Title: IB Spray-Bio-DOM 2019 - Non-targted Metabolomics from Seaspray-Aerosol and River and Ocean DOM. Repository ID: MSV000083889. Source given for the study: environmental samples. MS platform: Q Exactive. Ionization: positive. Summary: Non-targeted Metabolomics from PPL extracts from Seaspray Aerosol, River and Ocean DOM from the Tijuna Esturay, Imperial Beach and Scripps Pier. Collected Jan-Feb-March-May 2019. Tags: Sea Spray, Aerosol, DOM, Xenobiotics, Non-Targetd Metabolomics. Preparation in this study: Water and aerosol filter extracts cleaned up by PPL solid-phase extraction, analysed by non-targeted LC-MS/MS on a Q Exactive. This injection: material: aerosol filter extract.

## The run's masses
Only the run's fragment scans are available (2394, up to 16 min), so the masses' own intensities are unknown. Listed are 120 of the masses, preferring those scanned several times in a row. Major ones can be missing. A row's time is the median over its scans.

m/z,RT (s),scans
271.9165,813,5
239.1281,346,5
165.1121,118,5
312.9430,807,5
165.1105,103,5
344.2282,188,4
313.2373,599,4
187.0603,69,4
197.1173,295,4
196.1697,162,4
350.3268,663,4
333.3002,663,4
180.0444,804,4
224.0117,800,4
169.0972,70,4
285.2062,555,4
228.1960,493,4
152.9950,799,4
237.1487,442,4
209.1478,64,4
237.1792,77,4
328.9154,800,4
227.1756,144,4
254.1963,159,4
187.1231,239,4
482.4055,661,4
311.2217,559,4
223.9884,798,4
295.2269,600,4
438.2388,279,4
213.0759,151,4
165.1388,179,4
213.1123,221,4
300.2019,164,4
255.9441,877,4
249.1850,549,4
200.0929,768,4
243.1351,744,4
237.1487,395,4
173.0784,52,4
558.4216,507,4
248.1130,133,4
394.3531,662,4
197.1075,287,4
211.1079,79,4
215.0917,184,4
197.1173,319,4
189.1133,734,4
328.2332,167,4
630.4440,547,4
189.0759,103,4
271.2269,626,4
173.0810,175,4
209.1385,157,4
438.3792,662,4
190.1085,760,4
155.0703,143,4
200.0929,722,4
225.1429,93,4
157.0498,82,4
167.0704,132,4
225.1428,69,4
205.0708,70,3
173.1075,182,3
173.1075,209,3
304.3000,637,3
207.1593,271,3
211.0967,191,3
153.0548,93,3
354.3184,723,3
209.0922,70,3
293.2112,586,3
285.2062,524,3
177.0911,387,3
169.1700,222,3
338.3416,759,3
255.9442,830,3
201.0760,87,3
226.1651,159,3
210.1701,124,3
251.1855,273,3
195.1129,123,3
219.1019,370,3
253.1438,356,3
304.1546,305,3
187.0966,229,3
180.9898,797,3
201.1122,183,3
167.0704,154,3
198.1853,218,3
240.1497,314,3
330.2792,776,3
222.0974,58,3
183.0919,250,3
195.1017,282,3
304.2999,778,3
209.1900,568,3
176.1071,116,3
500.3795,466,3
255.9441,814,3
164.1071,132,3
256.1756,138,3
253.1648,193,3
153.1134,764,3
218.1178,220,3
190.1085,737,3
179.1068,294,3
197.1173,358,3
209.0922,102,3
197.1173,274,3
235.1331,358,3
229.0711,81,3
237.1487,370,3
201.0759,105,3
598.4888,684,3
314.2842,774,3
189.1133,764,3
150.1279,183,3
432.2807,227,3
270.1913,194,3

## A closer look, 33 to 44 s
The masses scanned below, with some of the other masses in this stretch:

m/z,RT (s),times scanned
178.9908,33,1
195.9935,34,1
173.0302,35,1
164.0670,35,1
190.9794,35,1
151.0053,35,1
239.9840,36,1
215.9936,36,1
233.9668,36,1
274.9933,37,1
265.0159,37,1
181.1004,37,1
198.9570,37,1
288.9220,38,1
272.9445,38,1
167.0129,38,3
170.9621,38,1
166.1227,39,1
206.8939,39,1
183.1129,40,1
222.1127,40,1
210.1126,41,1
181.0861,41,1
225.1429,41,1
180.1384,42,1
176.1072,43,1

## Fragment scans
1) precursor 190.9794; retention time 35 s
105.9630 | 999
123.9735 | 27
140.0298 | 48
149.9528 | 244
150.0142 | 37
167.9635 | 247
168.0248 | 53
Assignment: Likely inorganic or metal-containing ion.

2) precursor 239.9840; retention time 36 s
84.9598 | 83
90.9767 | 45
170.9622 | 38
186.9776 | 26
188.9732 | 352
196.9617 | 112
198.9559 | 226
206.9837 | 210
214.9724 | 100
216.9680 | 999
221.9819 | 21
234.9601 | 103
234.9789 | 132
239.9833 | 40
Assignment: Likely inorganic or metal-containing ion.

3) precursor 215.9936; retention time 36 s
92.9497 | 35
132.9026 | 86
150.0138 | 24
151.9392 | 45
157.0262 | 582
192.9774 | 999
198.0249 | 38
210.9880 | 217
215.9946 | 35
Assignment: Likely inorganic or metal-containing ion. A better scan would help confirm this.

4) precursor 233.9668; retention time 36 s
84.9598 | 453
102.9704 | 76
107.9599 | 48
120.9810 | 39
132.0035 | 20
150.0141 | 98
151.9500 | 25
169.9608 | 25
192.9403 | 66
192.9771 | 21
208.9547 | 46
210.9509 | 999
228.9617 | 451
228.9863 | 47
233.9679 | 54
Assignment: Likely inorganic or metal-containing ion.

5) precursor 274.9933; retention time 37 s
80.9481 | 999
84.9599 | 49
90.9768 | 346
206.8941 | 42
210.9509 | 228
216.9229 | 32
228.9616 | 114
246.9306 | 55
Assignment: Likely inorganic or metal-containing ion.

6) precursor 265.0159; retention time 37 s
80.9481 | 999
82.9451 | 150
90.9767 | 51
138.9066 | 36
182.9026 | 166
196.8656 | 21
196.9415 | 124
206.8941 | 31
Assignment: Likely inorganic or metal-containing ion. A better scan would help confirm this.

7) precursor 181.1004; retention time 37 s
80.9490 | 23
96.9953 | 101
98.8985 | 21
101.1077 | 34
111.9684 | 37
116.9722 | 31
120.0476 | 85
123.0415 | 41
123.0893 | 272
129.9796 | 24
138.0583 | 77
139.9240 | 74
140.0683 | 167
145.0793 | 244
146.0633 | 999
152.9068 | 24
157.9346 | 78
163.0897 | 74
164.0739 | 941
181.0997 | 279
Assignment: Likely formula C6H16N2O2S ([M+H]+, ion C6H17N2O2S+).
Peaks: m/z 120.0476 C4H10NOS+ loss of C2H7NO; m/z 138.0583 C4H12NO2S+ loss of C2H5N; m/z 145.0793 C6H13N2S+ loss of 2 H2O; m/z 146.0633 C6H12NOS+ loss of H2O + NH3; m/z 163.0897 C6H15N2OS+ loss of H2O; m/z 164.0739 C6H14NO2S+ loss of NH3; m/z 181.0997 precursor

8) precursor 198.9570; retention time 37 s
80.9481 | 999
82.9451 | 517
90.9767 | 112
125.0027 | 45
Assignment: Likely inorganic or metal-containing ion.

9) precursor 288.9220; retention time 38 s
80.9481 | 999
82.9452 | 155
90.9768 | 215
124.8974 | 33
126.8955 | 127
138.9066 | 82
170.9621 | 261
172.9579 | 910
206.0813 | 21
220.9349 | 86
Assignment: Likely inorganic or metal-containing ion.

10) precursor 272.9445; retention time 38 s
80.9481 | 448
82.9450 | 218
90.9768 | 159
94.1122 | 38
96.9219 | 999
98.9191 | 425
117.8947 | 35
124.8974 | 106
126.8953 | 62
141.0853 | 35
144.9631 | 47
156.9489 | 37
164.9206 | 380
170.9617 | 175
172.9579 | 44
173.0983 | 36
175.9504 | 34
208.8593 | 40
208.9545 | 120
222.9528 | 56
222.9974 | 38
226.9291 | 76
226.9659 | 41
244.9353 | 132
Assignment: Likely inorganic or metal-containing ion.

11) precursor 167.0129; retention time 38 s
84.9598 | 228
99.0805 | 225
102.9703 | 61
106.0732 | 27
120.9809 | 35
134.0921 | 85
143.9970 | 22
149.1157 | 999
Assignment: Likely inorganic or metal-containing ion. A better scan would help confirm this.

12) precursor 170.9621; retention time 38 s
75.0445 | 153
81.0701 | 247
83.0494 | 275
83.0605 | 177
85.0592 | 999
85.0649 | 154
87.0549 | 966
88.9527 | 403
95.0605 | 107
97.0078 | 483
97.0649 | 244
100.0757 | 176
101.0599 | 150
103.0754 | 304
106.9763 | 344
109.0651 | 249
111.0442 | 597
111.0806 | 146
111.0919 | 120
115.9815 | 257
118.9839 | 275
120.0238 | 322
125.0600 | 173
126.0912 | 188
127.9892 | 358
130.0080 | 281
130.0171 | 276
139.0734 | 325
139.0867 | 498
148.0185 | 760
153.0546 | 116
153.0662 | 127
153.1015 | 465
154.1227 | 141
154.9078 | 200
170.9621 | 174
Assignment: Unassigned.

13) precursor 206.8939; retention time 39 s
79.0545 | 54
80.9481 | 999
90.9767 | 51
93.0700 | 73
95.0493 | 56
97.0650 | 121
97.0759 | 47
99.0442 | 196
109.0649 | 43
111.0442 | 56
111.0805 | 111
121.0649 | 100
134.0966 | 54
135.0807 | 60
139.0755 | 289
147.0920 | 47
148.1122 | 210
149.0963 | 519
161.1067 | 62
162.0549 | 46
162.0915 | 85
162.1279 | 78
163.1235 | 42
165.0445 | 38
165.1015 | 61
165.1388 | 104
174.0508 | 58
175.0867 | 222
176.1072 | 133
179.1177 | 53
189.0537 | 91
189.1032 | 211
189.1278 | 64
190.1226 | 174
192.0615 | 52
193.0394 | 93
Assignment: Reads as salt cluster ion (CHO2Cl2Na4+). A better scan would help confirm this.

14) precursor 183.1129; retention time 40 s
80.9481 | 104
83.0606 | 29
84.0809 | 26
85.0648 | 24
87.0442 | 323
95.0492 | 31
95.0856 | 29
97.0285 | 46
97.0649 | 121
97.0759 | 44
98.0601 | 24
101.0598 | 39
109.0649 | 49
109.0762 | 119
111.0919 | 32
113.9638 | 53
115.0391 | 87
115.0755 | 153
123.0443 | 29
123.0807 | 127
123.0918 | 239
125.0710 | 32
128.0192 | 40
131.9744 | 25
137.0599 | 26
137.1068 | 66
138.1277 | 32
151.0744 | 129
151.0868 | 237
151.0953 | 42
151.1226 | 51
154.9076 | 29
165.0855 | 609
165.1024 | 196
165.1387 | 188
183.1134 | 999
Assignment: Likely formula C9H14N2O2 ([M+H]+, ion C9H15N2O2+).
Peaks: m/z 83.0606 C4H7N2+; m/z 84.0809 C5H10N+ loss of C4H5NO2; m/z 87.0442 C4H7O2+ loss of C5H8N2; m/z 95.0492 C6H7O+ loss of C3H8N2O; m/z 95.0856 C7H11+ loss of C2H4N2O2; m/z 97.0285 C5H5O2+ loss of C4H10N2; m/z 97.0649 C6H9O+ loss of C3H6N2O; m/z 97.0759 C5H9N2+ loss of C4H6O2; m/z 98.0601 C5H8NO+ loss of C4H7NO; m/z 101.0598 C5H9O2+ loss of C4H6N2; m/z 109.0649 C7H9O+ loss of C2H6N2O; m/z 109.0762 C6H9N2+ loss of C3H6O2; m/z 111.0919 C6H11N2+ loss of C3H4O2; m/z 115.0755 C6H11O2+ loss of C3H4N2; m/z 123.0443 C7H7O2+ loss of C2H8N2; m/z 125.0710 C6H9N2O+ loss of C3H6O; m/z 137.0599 C8H9O2+ loss of CH6N2; m/z 137.1068 C8H13N2+ loss of CH2O2; m/z 151.0868 C8H11N2O+ loss of CH4O; m/z 165.1024 C9H13N2O+ loss of H2O; m/z 183.1134 precursor

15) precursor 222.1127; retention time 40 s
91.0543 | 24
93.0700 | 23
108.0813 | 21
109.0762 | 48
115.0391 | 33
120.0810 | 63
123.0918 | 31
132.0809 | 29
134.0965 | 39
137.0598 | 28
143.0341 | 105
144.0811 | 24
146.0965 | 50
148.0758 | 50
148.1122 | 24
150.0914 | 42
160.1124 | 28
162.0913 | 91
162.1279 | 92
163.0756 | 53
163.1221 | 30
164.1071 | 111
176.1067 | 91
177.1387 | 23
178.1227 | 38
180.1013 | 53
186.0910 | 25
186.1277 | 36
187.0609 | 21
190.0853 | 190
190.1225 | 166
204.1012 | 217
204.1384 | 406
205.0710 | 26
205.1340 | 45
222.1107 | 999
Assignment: Neutral losses: H2O to 204.1012, CH4O to 190.0853, CH2O2 to 176.1067, C2H4O2 to 162.0913. Fragments with one fitting formula: 164.1071 C10H14NO+, 162.1279 C11H16N+, 160.1124 C11H14N+, 150.0914 C9H12NO+, 148.1122 C10H14N+, 146.0965 C10H12N+, 144.0811 C10H10N+, 137.0598 C8H9O2+, 134.0965 C9H12N+, 132.0809 C9H10N+, 120.0810 C8H10N+, 115.0391 C5H7O3+, 108.0813 C7H10N+, 93.0700 C7H9+, 91.0543 C7H7+.

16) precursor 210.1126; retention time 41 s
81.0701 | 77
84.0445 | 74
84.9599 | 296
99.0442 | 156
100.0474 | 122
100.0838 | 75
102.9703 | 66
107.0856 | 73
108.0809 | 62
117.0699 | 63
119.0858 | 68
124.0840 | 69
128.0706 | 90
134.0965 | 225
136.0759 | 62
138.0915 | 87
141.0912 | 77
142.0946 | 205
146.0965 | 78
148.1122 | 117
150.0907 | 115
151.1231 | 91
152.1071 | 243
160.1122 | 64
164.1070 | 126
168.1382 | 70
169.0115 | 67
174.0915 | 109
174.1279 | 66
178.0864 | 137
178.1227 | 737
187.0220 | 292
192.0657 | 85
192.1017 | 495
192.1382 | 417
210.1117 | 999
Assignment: Composition C11H16NO3+; not identified further.

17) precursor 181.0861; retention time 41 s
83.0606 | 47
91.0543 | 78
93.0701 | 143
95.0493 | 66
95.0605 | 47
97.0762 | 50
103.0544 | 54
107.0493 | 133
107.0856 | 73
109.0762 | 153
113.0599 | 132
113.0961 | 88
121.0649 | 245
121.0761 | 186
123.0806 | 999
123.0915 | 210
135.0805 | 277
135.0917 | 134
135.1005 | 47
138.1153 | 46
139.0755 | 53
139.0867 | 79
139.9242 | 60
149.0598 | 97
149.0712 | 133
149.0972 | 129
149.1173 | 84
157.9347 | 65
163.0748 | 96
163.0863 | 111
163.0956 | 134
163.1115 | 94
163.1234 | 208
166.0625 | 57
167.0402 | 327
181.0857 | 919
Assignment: Composition C10H13O3+; not identified further.
Possible structures for C10H12O3 [M+H]+ (probability): Ethyl (R)-(-)-mandelate, CCOC(=O)C(O)c1ccccc1, p=0.07; 2-methoxy-3,5,6-trimethylcyclohexa-2,5-diene-1,4-dione, COC1=C(C)C(=O)C(C)=C(C)C1=O, p=0.05; something else, p=0.88
Peaks: m/z 91.0543 C7H7+ loss of C3H6O3; m/z 93.0701 C7H9+ loss of C3H4O3; m/z 95.0493 C6H7O+ loss of C4H6O2; m/z 103.0544 C8H7+ loss of C2H6O3; m/z 107.0493 C7H7O+ loss of C3H6O2; m/z 107.0856 C8H11+ loss of C2H2O3; m/z 113.0599 C6H9O2+ loss of C4H4O; m/z 121.0649 C8H9O+ loss of C2H4O2; m/z 135.0805 C9H11O+ loss of CH2O2; m/z 139.0755 C8H11O2+ loss of C2H2O; m/z 149.0598 C9H9O2+ loss of CH4O; m/z 163.0748 C10H11O2+ loss of H2O; m/z 181.0857 precursor

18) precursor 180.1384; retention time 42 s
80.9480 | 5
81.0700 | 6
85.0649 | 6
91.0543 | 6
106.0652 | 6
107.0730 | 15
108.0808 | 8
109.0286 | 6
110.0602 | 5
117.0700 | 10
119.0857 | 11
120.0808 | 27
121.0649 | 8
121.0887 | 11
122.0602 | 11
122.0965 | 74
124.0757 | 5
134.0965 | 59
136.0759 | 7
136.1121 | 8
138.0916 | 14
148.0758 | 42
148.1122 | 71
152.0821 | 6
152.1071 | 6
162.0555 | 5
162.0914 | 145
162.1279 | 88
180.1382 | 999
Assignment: Composition C11H18NO+; not identified further.
Peaks: m/z 81.0700 C6H9+ loss of C5H9NO; m/z 91.0543 C7H7+ loss of C4H11NO; m/z 107.0730 C7H9N+•; m/z 108.0808 C7H10N+ loss of C4H8O; m/z 117.0700 C9H9+; m/z 119.0857 C9H11+ loss of C2H7NO; m/z 120.0808 C8H10N+ loss of C3H8O; m/z 121.0649 C8H9O+ loss of C3H9N; m/z 122.0602 C7H8NO+ loss of C4H10; m/z 122.0965 C8H12N+ loss of C3H6O; m/z 134.0965 C9H12N+ loss of C2H6O; m/z 136.0759 C8H10NO+ loss of C3H8; m/z 136.1121 C9H14N+ loss of C2H4O; m/z 138.0916 C8H12NO+ loss of C3H6; m/z 148.1122 C10H14N+ loss of CH4O; m/z 152.1071 C9H14NO+ loss of C2H4; m/z 162.1279 C11H16N+ loss of H2O; m/z 180.1382 precursor

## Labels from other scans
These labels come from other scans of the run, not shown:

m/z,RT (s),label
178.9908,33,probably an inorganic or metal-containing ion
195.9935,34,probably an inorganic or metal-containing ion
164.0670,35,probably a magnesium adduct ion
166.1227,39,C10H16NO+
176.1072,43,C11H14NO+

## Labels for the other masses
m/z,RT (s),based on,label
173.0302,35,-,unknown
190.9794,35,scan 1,probably an inorganic or metal-containing ion
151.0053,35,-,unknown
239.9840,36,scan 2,probably an inorganic or metal-containing ion
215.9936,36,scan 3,probably an inorganic or metal-containing ion
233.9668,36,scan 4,probably an inorganic or metal-containing ion
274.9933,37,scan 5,probably an inorganic or metal-containing ion
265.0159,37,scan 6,probably an inorganic or metal-containing ion
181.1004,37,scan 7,probably C6H16N2O2S [M+H]+
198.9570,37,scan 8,probably an inorganic or metal-containing ion
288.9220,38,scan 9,probably an inorganic or metal-containing ion
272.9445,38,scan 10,probably an inorganic or metal-containing ion
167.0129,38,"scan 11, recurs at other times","probably an inorganic or metal-containing ion (perhaps background, or a peak's tail)"
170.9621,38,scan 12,unknown
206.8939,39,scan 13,probably a salt cluster ion
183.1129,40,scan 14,probably C9H14N2O2 [M+H]+
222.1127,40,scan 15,unknown
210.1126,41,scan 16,probably C11H16NO3+
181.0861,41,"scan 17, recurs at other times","C10H13O3+ (perhaps background, or a peak's tail)"
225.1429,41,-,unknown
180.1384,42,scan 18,C11H18NO+